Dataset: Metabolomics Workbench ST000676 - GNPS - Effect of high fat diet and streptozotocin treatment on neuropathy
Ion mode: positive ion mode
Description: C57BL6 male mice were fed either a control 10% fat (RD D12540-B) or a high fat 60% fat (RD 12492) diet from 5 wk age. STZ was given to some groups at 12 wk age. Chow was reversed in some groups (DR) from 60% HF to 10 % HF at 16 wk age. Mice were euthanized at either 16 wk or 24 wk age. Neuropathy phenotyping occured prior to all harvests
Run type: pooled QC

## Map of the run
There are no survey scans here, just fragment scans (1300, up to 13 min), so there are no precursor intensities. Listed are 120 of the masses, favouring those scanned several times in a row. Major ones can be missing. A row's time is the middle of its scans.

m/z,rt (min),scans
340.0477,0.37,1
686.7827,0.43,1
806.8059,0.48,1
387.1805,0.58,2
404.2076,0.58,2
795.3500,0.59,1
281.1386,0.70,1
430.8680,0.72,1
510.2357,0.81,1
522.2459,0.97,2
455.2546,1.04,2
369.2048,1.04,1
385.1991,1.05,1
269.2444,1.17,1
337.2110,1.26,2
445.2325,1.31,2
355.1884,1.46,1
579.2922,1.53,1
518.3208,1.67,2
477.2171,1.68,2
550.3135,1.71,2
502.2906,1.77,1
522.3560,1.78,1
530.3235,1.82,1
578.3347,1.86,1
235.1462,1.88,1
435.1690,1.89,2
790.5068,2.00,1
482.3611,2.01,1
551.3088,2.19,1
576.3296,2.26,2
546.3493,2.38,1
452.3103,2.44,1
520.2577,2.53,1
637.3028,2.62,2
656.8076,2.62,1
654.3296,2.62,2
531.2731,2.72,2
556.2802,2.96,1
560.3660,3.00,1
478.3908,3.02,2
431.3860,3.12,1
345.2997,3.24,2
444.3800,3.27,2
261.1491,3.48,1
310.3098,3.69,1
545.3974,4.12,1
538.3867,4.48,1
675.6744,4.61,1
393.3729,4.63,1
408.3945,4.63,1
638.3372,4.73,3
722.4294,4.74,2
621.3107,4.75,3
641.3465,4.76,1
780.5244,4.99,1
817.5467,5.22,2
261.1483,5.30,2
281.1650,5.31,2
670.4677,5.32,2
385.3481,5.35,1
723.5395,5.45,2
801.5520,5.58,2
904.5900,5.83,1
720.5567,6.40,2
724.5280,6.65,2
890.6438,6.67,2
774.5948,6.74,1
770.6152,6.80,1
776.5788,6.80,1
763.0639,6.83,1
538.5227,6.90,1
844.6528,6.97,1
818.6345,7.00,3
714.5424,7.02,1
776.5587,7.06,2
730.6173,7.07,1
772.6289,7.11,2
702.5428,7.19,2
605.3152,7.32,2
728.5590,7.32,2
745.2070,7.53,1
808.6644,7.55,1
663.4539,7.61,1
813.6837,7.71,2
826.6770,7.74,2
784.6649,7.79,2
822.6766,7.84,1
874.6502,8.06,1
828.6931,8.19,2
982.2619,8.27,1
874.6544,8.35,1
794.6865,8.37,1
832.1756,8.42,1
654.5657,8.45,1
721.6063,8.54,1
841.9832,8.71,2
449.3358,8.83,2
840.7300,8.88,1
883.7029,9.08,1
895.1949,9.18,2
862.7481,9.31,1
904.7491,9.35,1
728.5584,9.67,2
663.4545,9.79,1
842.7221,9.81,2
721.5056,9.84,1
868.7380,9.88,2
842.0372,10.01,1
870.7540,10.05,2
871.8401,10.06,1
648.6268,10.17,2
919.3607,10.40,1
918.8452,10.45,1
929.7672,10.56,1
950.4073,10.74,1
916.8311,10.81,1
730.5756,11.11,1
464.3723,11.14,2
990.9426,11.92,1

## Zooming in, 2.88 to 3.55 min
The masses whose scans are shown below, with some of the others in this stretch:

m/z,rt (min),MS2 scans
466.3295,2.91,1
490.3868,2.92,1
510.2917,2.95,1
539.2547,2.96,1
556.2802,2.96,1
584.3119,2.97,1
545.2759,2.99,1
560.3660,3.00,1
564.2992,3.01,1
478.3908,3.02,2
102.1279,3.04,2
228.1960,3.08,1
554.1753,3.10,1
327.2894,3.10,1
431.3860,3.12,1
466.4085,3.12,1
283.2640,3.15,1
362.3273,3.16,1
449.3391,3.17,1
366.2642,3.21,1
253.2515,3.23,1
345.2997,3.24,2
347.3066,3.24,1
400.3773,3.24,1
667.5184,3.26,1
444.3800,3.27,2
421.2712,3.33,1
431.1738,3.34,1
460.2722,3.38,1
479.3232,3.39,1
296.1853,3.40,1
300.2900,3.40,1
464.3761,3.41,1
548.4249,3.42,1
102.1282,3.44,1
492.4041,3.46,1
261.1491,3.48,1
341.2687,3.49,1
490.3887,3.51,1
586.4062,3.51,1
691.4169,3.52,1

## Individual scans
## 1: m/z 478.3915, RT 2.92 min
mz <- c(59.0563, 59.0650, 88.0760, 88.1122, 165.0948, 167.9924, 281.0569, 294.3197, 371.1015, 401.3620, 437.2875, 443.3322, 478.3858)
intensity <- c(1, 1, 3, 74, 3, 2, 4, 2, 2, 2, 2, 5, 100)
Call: Best ion formula, uncertain: C29H52NO4+. A better scan would help confirm this.
Peaks: 88.0760: C4H10NO+; 88.1122: C5H14N+; 478.3858: C29H52NO4+ precursor

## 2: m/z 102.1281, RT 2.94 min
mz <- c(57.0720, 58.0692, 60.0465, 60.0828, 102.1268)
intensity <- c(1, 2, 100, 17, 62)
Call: Best ion formula, uncertain: C6H16N+.

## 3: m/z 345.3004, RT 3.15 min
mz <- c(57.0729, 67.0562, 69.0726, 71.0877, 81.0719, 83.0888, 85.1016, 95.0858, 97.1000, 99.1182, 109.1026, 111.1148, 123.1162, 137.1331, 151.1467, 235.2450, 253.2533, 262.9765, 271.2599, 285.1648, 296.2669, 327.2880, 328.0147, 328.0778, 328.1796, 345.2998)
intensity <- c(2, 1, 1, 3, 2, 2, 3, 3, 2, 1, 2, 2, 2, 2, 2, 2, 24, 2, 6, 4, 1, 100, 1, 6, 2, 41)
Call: A weak lead: MG 17:0, C20H40O4, [M+H]+. A better scan would help confirm this.
Peaks: 253.2533: C17H33O+; 327.2880: C20H39O3+; 345.2998: C20H41O4+ precursor

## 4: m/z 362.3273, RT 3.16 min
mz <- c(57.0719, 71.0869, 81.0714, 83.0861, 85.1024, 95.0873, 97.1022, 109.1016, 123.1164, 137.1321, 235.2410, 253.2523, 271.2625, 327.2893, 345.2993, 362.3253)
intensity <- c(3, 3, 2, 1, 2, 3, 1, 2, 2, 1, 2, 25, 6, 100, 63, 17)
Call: Appears at about the same time as scan 3, and the two masses fit one molecule, C20H40O4, as [M+H]+ there and [M+NH4]+ here. Likely the lipid MG 17:0 (C20H40O4, [M+NH4]+).
Peaks: 253.2523: C17H33O+; 271.2625: C17H35O2+; 327.2893: C20H39O3+; 345.2993: C20H41O4+; 362.3253: C20H44NO4+ precursor

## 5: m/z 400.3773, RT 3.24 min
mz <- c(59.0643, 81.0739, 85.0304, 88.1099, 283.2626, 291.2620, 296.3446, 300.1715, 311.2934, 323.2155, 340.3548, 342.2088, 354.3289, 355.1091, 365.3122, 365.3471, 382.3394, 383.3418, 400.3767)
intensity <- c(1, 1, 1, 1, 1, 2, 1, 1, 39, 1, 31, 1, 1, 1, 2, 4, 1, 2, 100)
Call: Composition C24H50NO3+; not identified further. A better scan would help confirm this.
Peaks: 311.2934: C20H39O2+; 400.3767: C24H50NO3+ precursor

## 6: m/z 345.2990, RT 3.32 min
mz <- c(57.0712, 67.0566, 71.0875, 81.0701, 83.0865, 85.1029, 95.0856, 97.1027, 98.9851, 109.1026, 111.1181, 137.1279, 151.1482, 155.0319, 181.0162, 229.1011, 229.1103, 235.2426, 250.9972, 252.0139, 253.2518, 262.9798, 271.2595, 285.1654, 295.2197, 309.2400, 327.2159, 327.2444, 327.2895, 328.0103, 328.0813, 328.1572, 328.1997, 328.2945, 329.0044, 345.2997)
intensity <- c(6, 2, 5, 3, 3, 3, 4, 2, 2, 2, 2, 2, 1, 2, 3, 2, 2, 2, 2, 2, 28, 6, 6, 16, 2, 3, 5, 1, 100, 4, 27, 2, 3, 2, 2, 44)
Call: Comes out with scan 4, and the two masses fit one molecule, C20H40O4, as [M+NH4]+ there and [M+H]+ here. A weak lead: MG 17:0, C20H40O4, [M+H]+.
Peaks: 253.2518: C17H33O+; 327.2895: C20H39O3+; 345.2997: C20H41O4+ precursor

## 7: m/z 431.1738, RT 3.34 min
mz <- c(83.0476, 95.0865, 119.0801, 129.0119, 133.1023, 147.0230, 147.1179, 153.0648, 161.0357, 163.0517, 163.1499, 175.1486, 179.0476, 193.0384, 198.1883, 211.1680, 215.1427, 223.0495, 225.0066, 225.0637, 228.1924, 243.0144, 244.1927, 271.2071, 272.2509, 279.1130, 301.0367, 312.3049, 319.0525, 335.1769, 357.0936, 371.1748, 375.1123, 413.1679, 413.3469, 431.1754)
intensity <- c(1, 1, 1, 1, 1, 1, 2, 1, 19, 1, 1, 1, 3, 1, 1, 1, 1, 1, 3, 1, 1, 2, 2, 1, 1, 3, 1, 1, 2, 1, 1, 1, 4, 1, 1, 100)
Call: Best ion formula, uncertain: C20H33O6P2+.
Peaks: 161.0357: C6H10O3P+; 215.1427: C15H19O+; 223.0495: C4H17O6P2+; 225.0066: C6H11O5P2+; 335.1769: C19H28O3P+; 375.1123: C16H25O6P2+; 431.1754: C20H33O6P2+ precursor
Candidates for C20H32O6P2 [M+H]+, with the chance of each: 17% COP1OCC2(CO1)COP(Oc1ccc(C(C)(C)C)cc1C(C)(C)C)OC2 (in silico); 83% none of these

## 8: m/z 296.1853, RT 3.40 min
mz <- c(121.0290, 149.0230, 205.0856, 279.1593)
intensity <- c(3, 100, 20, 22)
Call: [M+NH4]+ of C16H22O4; a weak lead is Dibutyl phthalate, CCCCOC(=O)c1ccccc1C(=O)OCCCC or something close to it. Likely class: Benzene and substituted derivatives.
Peaks: 149.0230: C8H5O3+; 279.1593: C16H23O4+

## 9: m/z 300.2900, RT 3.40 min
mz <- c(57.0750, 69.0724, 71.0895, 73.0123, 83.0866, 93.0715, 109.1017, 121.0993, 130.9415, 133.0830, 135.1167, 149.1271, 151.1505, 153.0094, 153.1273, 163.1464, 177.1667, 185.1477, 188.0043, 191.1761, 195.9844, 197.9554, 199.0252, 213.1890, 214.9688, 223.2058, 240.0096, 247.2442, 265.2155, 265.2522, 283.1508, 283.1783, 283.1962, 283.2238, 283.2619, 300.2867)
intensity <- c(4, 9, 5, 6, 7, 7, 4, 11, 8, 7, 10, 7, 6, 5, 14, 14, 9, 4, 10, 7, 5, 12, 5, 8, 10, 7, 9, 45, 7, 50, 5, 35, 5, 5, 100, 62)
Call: Neutral losses: H2O + NH3 to 265.2522.

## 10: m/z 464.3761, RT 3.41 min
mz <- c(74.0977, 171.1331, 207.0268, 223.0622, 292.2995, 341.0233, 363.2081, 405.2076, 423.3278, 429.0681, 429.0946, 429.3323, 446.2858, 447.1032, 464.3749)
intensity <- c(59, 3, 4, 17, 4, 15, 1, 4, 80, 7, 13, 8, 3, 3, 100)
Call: Best ion formula, uncertain: C28H50NO4+. A better scan would help confirm this.

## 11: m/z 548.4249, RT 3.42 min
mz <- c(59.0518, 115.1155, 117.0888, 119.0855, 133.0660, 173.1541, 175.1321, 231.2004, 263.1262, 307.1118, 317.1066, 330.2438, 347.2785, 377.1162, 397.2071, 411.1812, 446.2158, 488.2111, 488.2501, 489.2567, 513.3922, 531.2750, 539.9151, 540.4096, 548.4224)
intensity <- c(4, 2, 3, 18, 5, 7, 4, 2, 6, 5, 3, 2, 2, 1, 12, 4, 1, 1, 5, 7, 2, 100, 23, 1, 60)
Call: By mass alone: 173.1541 C10H21O2+, 119.0855 C9H11+.

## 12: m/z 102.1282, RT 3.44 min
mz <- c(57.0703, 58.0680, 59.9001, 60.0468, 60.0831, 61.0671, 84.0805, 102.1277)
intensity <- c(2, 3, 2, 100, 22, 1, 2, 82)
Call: Best ion formula, uncertain: C6H16N+.

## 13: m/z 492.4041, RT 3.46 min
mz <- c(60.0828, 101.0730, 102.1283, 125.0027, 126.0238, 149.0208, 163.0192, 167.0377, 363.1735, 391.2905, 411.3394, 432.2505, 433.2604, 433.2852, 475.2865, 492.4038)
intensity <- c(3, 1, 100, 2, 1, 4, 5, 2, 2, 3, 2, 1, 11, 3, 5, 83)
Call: Best ion formula, uncertain: C30H54NO4+. A better scan would help confirm this.
Peaks: 102.1283: C6H16N+; 492.4038: C30H54NO4+ precursor

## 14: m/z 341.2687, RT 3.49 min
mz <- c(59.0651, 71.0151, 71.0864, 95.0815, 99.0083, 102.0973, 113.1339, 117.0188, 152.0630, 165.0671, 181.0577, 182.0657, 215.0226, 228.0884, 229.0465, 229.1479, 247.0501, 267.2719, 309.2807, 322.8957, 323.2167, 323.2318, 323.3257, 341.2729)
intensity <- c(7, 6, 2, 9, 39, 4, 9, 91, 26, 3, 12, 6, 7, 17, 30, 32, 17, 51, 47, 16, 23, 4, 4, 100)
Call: Composition C20H37O4+; not identified further. A better scan would help confirm this.

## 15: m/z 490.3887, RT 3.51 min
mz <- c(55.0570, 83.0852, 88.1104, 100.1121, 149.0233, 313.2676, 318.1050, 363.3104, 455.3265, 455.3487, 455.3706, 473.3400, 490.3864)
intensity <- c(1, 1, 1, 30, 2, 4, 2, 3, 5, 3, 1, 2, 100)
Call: Ion C30H52NO4+, likely [M+H]+ of C30H51NO4; structure open. Likely class: Steroids and steroid derivatives. A better scan would help confirm this.
Peaks: 83.0852: C6H11+; 100.1121: C6H14N+; 149.0233: C8H5O3+; 455.3487: C30H47O3+; 490.3864: C30H52NO4+ precursor

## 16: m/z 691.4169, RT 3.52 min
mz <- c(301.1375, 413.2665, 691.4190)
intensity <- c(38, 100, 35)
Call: Best ion formula, uncertain: C40H60NaO8+.

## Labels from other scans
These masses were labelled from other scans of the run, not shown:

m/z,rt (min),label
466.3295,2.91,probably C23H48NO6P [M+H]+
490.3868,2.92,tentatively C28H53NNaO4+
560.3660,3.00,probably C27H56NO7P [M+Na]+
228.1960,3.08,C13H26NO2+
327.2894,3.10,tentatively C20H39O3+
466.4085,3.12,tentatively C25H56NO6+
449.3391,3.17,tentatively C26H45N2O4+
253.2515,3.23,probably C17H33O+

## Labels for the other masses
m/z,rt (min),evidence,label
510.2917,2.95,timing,probably [M+2Na-H]+ of the molecule that gives 466.3295 (C23H48NO6P)
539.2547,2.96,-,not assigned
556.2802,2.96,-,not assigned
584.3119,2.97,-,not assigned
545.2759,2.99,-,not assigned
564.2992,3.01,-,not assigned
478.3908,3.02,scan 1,tentatively C29H52NO4+
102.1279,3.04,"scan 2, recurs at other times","tentatively C6H16N+ (perhaps background, or a peak's tail)"
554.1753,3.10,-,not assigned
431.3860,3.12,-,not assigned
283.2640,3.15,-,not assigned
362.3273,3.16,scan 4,"likely MG 17:0, C20H40O4 [M+NH4]+"
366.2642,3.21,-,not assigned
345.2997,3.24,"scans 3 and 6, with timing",probably [M+H]+ of the molecule that gives 362.3273 (likely MG 17:0)
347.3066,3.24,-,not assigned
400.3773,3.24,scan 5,probably C24H50NO3+
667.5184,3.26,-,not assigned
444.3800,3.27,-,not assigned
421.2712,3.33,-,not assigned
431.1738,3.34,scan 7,tentatively C20H33O6P2+
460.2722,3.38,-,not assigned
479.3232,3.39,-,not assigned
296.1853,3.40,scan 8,"tentatively Dibutyl phthalate or an isomer, C16H22O4 [M+NH4]+, usually a lab contaminant"
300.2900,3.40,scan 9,not assigned
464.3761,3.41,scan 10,tentatively C28H50NO4+
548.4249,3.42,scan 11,not assigned
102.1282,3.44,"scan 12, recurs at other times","tentatively C6H16N+ (perhaps background, or a peak's tail)"
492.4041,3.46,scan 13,tentatively C30H54NO4+
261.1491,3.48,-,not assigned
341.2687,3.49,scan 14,probably C20H37O4+
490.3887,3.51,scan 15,probably C30H51NO4 [M+H]+
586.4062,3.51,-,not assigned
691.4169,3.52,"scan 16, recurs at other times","tentatively C40H60NaO8+ (perhaps background, or a peak's tail)"

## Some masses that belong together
- At 2.91 min, 2 masses probably come from one molecule, C23H48NO6P: 466.3295 [M+H]+ and 510.2917 [M+2Na-H]+.
- At 3.16 min, 2 masses probably come from one molecule, likely MG 17:0 (C20H40O4): 362.3273 [M+NH4]+ and 345.2997 [M+H]+.